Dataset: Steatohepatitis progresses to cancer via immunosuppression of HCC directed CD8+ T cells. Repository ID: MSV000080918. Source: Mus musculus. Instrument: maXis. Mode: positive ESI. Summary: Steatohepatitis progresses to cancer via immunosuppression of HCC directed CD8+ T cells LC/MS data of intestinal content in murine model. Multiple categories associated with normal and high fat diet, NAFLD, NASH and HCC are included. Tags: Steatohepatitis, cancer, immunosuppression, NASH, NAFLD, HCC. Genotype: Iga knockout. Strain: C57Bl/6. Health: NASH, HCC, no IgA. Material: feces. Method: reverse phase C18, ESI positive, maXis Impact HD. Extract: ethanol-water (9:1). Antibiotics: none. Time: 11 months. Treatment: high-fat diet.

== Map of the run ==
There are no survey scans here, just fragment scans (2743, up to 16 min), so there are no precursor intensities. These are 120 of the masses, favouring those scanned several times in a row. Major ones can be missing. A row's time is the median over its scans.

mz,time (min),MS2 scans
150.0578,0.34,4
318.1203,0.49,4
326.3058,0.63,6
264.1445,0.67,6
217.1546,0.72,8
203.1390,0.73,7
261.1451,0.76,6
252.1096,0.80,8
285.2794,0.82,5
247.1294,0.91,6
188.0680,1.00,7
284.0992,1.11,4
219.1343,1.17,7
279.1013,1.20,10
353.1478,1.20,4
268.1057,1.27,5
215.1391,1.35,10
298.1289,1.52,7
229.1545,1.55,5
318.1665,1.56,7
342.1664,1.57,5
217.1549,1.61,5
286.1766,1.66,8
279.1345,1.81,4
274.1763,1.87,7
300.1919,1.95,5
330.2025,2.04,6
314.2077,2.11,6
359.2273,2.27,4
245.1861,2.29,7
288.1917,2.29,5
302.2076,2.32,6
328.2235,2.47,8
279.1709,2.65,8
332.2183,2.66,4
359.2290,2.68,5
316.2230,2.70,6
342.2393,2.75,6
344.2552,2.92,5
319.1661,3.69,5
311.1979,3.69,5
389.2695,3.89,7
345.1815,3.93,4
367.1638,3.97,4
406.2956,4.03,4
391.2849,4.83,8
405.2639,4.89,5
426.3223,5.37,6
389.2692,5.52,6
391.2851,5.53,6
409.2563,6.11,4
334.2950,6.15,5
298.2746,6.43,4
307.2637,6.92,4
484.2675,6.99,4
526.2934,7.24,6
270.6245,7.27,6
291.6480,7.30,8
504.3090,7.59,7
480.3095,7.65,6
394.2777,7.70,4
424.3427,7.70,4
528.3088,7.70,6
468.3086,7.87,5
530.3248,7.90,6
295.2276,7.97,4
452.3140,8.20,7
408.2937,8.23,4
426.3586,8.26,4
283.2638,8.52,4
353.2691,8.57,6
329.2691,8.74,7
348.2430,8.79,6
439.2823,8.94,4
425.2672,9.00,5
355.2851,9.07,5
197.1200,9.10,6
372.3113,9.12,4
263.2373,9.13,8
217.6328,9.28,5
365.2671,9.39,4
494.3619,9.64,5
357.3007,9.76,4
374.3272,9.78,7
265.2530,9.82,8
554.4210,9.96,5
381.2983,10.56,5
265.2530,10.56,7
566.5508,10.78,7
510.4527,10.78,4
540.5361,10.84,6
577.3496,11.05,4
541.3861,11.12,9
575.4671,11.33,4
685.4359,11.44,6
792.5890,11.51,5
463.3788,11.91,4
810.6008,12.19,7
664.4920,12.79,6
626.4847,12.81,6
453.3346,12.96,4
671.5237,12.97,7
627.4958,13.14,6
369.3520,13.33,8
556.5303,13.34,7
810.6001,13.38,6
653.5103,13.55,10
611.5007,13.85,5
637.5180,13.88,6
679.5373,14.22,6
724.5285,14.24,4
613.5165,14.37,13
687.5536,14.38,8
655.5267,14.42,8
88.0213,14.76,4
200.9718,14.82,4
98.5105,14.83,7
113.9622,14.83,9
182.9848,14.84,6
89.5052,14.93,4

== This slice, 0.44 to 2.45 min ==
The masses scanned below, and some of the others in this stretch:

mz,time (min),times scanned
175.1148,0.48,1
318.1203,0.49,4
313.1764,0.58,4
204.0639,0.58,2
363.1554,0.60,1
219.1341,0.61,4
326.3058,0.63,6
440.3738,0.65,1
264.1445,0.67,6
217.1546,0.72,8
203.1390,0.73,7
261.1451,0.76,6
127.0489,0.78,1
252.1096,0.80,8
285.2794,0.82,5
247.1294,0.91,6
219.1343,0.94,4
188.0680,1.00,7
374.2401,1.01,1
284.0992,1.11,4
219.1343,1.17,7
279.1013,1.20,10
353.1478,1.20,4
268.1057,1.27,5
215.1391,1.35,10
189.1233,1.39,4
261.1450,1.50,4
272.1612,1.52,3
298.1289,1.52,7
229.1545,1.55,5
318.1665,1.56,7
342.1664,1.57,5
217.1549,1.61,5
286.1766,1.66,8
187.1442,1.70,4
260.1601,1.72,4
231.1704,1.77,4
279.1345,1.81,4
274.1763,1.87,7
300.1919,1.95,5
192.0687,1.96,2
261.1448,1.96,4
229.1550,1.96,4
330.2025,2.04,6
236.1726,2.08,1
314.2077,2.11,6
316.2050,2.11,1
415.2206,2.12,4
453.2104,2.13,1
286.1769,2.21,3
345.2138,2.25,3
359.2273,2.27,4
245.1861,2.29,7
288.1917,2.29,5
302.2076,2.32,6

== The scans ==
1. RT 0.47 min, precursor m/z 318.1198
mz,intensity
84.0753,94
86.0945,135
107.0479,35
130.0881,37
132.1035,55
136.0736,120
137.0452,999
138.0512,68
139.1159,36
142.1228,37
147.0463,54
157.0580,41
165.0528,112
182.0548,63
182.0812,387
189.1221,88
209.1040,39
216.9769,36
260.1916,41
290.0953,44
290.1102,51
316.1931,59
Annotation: No confident match or formula.

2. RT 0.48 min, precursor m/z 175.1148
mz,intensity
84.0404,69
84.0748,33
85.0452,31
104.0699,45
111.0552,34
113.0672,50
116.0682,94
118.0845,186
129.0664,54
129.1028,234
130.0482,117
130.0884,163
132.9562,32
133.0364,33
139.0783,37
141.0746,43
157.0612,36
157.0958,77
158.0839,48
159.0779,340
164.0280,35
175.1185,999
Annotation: Unassigned.

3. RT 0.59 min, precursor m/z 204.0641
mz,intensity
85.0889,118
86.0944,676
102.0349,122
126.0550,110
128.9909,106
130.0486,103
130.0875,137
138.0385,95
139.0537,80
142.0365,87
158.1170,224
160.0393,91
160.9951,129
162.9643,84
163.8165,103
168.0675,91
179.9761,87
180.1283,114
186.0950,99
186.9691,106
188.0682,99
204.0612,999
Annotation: Tentative composition C9H11NNaO3+. This ion alone may not settle the call.

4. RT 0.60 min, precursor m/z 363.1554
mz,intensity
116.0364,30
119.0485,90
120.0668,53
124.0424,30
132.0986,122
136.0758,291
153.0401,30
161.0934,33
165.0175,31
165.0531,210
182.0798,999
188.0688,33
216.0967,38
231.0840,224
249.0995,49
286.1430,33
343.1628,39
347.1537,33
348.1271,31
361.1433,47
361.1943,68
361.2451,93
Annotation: Likely Tyrosine, NC(Cc1ccc(O)cc1)C(=O)O (C9H11NO3, [2M+H]+). Likely class: Carboxylic acids and derivatives. This ion alone may not settle the call.
Fragment ions: 119.0485 C8H7O+; 136.0758 C8H10NO+ tyrosine immonium; 182.0798 C9H12NO3+

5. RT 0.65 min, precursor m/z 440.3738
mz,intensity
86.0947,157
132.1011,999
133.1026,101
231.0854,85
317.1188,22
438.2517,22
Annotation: Ranked ion formulas (unconfirmed): C26H50NO4+ 0.09.

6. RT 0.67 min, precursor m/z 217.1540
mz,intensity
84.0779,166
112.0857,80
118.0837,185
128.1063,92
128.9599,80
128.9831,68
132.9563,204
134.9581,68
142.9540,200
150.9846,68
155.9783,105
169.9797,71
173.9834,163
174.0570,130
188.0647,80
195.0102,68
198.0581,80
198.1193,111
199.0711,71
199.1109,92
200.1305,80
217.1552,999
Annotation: Tentative composition C10H21N2O3+. A better scan would help confirm this.

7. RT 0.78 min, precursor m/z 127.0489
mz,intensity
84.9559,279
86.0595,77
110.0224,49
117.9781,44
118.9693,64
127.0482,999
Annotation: Precursor loses NH3 to 110.0224.

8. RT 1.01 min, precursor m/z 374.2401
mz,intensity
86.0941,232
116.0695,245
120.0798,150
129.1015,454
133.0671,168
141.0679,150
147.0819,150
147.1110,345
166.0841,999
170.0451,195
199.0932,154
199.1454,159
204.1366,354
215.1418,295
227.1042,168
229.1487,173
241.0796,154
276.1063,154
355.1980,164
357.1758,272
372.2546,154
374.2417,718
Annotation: Low-mass fragments fit 120.0798 C8H10N+.

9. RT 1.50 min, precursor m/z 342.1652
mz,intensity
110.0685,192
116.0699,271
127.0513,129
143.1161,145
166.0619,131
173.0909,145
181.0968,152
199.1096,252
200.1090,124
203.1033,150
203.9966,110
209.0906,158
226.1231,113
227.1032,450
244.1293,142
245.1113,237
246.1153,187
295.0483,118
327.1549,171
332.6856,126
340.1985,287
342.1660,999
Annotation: Tentative composition C15H24N3O6+. A better scan would help confirm this.

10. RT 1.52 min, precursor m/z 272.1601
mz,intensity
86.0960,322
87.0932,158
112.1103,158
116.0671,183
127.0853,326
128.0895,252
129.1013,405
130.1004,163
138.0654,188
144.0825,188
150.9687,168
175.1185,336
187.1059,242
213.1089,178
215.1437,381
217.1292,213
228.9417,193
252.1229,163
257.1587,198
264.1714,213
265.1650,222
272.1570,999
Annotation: Tentative composition C12H22N3O4+. A better scan would help confirm this.

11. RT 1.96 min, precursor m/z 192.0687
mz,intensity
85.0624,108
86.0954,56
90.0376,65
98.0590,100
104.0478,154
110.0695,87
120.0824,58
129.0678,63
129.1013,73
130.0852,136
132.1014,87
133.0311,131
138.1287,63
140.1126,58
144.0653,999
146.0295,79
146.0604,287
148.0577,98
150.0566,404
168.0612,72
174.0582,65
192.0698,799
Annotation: C7H14NO3S+; most likely C7H13NO3S as [M+H]+. No structure assigned. A better scan would help confirm this.
Possible structures for C7H13NO3S [M+H]+ (probability): 0.32 N-acetyl-dl-methionine, CSCCC(NC(C)=O)C(=O)O; 0.08 2-(butanoylamino)-3-sulfanylpropanoic acid, CCCC(=O)NC(CS)C(=O)O; 0.60 other
Fragment ions: 86.0954 C5H12N+; 90.0376 C3H8NS+; 98.0590 C5H8NO+ (C2H6O2S lost); 130.0852 C6H12NO2+ (CH2OS lost); 132.1014 C6H14NO2+ (COS lost); 133.0311 C5H9O2S+ (C2H5NO lost); 144.0653 C6H10NO3+ (CH4S lost); 174.0582 C7H12NO2S+ (H2O lost); 192.0698 C7H14NO3S+ (precursor)

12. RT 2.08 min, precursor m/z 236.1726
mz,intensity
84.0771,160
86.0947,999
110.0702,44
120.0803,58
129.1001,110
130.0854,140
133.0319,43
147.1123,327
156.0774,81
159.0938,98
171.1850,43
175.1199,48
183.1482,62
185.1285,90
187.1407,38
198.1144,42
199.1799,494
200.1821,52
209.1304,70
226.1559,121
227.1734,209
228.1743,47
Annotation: Low-mass fragments fit 147.1123 C6H15N2O2+.

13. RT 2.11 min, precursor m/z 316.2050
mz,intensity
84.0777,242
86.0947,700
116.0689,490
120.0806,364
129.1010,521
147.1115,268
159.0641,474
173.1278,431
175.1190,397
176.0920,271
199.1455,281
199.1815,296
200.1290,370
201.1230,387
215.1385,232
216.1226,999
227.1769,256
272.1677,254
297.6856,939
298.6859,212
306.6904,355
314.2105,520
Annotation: Low-mass fragments fit 120.0806 C8H10N+.

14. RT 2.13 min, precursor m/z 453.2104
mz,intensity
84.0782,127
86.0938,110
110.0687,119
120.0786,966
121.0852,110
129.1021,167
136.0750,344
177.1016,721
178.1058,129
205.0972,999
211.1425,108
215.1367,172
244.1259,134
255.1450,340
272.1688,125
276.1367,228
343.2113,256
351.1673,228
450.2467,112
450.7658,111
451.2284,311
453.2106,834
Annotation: Low-mass fragments fit 129.1021 C6H13N2O+, 121.0852 C5H13O3+.

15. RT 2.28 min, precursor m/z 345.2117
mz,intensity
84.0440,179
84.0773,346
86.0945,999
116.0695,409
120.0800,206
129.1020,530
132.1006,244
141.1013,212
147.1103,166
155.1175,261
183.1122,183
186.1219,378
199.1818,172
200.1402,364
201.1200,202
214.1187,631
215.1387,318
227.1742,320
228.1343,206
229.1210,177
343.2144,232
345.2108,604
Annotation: C15H29N4O5+; most likely C15H28N4O5 as [M+H]+. No structure assigned.
Possible structures for C15H28N4O5 [M+H]+ (probability): 0.07 Asn-Val-Ile, CCC(C)C(NC(=O)C(NC(=O)C(N)CC(N)=O)C(C)C)C(=O)O; 0.05 Asn-Val-Leu, CC(C)CC(NC(=O)C(NC(=O)C(N)CC(N)=O)C(C)C)C(=O)O; 0.03 Asn-Ile-Val, CCC(C)C(NC(=O)C(N)CC(N)=O)C(=O)NC(C(=O)O)C(C)C; 0.85 other
Fragment ions: 84.0440 C4H6NO+; 116.0695 C5H10NO2+; 120.0800 C8H10N+; 129.1020 C6H13N2O+; 132.1006 C6H14NO2+; 141.1013 C7H13N2O+; 155.1175 C8H15N2O+; 183.1122 C9H15N2O2+; 214.1187 C9H16N3O3+; 215.1387 C10H19N2O3+; 227.1742 C12H23N2O2+; 228.1343 C10H18N3O3+; 229.1210 C13H15N3O+•; 345.2108 C15H29N4O5+ (precursor)

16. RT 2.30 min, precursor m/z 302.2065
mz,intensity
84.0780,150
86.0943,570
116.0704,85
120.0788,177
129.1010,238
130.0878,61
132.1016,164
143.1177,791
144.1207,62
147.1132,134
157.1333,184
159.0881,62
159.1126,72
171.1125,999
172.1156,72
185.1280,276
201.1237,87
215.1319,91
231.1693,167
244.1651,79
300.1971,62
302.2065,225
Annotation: C14H28N3O4+; most likely C14H27N3O4 as [M+H]+. No structure assigned. A better scan would help confirm this.
Possible structures for C14H27N3O4 [M+H]+ (probability): 0.04 Gly-Ile-Leu, CCC(C)C(NC(=O)CN)C(=O)NC(CC(C)C)C(=O)O; 0.03 Ala-Val-Leu, CC(C)CC(NC(=O)C(NC(=O)C(C)N)C(C)C)C(=O)O; 0.03 Ala-Ile-Val, CCC(C)C(NC(=O)C(C)N)C(=O)NC(C(=O)O)C(C)C; 0.03 Ala-Leu-Val, CC(C)CC(NC(=O)C(C)N)C(=O)NC(C(=O)O)C(C)C; 0.03 Gly-Ile-Ile, CCC(C)C(NC(=O)C(NC(=O)CN)C(C)CC)C(=O)O; 0.84 other
Fragment ions: 116.0704 C5H10NO2+; 129.1010 C6H13N2O+; 132.1016 C6H14NO2+; 143.1177 C7H15N2O+; 147.1132 C6H15N2O2+; 157.1333 C8H17N2O+; 159.1126 C7H15N2O2+; 171.1125 C8H15N2O2+; 185.1280 C9H17N2O2+; 201.1237 C9H17N2O3+; 231.1693 C11H23N2O3+ (C3H5NO lost); 244.1651 C11H22N3O3+ (C3H6O lost); 302.2065 C14H28N3O4+ (precursor)

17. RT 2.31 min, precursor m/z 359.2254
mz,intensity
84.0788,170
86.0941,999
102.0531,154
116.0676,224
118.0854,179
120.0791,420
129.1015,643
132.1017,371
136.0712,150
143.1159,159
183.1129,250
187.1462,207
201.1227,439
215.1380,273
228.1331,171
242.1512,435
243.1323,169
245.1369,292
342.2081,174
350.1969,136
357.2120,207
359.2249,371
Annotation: Low-mass fragments fit 132.1017 C6H14NO2+, 118.0854 C5H12NO2+.

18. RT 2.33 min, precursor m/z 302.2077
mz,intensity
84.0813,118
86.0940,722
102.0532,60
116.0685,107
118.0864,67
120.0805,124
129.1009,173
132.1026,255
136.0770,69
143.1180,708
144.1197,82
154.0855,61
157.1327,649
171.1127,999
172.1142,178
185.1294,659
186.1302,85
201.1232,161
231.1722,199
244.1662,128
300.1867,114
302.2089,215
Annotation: C14H28N3O4+; most likely C14H27N3O4 as [M+H]+. No structure assigned.
Possible structures for C14H27N3O4 [M+H]+ (probability): 0.17 Ala-Leu-Val, CC(C)CC(NC(=O)C(C)N)C(=O)NC(C(=O)O)C(C)C; 0.09 Ala-Ile-Val, CCC(C)C(NC(=O)C(C)N)C(=O)NC(C(=O)O)C(C)C; 0.03 Ala-Val-Leu, CC(C)CC(NC(=O)C(NC(=O)C(C)N)C(C)C)C(=O)O; 0.71 other
Fragment ions: 84.0813 C5H10N+; 118.0864 C5H12NO2+; 120.0805 C8H10N+; 129.1009 C6H13N2O+; 143.1180 C7H15N2O+; 154.0855 C8H12NO2+; 157.1327 C8H17N2O+; 171.1127 C8H15N2O2+; 201.1232 C9H17N2O3+; 231.1722 C14H21N3+•; 302.2089 C14H28N3O4+ (precursor)

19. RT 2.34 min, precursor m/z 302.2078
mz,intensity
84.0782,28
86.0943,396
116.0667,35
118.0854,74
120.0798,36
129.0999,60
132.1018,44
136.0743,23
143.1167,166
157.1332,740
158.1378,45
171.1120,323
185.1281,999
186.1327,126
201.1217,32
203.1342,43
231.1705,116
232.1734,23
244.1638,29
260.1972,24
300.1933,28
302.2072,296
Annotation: C14H28N3O4+; most likely C14H27N3O4 as [M+H]+. No structure assigned.
Possible structures for C14H27N3O4 [M+H]+ (probability): 0.18 Ala-Leu-Val, CC(C)CC(NC(=O)C(C)N)C(=O)NC(C(=O)O)C(C)C; 0.09 Ala-Ile-Val, CCC(C)C(NC(=O)C(C)N)C(=O)NC(C(=O)O)C(C)C; 0.03 Ala-Val-Leu, CC(C)CC(NC(=O)C(NC(=O)C(C)N)C(C)C)C(=O)O; 0.70 other
Fragment ions: 118.0854 C5H12NO2+; 132.1018 C6H14NO2+; 143.1167 C7H15N2O+; 157.1332 C8H17N2O+; 171.1120 C8H15N2O2+; 185.1281 C9H17N2O2+; 231.1705 C11H23N2O3+ (C3H5NO lost); 302.2072 C14H28N3O4+ (precursor)

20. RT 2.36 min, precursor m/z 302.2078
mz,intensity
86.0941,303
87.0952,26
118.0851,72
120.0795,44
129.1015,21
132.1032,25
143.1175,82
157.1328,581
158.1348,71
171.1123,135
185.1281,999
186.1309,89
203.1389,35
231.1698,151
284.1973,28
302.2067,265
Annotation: C14H28N3O4+; most likely C14H27N3O4 as [M+H]+. No structure assigned.
Possible structures for C14H27N3O4 [M+H]+ (probability): 0.18 Ala-Leu-Val, CC(C)CC(NC(=O)C(C)N)C(=O)NC(C(=O)O)C(C)C; 0.09 Ala-Ile-Val, CCC(C)C(NC(=O)C(C)N)C(=O)NC(C(=O)O)C(C)C; 0.03 Ala-Val-Leu, CC(C)CC(NC(=O)C(NC(=O)C(C)N)C(C)C)C(=O)O; 0.70 other
Fragment ions: 118.0851 C5H12NO2+; 120.0795 C8H10N+; 143.1175 C7H15N2O+; 157.1328 C8H17N2O+; 171.1123 C8H15N2O2+; 185.1281 C9H17N2O2+; 231.1698 C11H23N2O3+ (C3H5NO lost); 302.2067 C14H28N3O4+ (precursor)

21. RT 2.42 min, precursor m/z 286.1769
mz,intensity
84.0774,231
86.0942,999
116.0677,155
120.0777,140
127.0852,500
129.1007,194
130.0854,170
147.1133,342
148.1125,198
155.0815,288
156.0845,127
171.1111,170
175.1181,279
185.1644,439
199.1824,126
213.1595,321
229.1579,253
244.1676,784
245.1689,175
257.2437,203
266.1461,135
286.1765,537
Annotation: The ion is C13H24N3O4+. A better scan would help confirm this.

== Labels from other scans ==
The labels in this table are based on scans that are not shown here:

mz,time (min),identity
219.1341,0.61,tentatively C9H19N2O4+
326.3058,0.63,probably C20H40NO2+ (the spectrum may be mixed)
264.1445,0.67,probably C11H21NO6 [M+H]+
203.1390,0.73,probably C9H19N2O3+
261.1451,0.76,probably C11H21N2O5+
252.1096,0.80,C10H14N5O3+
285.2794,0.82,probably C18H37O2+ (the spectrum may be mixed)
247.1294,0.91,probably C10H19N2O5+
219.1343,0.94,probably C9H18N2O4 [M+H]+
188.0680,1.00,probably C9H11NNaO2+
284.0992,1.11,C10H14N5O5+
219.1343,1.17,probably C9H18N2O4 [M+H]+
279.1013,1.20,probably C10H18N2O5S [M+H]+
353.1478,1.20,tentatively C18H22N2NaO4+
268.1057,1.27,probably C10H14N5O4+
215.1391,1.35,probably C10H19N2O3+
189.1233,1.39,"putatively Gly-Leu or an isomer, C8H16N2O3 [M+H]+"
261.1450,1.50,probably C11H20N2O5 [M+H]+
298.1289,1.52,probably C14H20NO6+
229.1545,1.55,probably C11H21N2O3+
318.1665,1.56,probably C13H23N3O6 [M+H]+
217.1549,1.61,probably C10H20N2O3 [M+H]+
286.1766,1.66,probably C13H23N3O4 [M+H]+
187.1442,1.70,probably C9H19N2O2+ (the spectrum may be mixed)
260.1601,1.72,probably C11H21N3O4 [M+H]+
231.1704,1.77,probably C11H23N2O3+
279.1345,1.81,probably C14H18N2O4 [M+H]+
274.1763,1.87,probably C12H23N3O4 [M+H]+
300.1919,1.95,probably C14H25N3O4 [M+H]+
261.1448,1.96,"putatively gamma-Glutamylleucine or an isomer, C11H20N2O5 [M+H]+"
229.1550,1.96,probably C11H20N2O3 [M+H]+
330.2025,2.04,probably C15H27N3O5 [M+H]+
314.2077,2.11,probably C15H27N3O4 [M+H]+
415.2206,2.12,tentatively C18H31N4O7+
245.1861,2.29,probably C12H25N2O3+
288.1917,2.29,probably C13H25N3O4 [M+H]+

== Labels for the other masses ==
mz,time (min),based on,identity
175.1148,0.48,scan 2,unknown
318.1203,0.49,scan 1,unknown
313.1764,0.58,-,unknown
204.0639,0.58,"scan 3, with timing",probably [M+Na]+ of the molecule that gives 363.1554 (likely Tyrosine)
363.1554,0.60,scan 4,"likely Tyrosine, C9H11NO3 [2M+H]+"
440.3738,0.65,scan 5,unknown
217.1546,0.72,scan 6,tentatively C10H21N2O3+
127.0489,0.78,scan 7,unknown
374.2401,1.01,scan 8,unknown
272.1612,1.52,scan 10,tentatively C12H22N3O4+
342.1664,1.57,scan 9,tentatively C15H24N3O6+
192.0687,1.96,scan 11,probably C7H13NO3S [M+H]+
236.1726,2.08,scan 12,unknown
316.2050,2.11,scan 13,unknown
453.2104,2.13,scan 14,unknown
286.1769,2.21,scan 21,probably C13H24N3O4+
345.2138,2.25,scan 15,probably C15H28N4O5 [M+H]+
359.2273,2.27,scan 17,unknown
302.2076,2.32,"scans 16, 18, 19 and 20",probably C14H27N3O4 [M+H]+

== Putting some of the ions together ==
- At 0.60 min, 2 masses probably come from one molecule, likely Tyrosine (C9H11NO3): 363.1554 [2M+H]+ and 204.0639 [M+Na]+.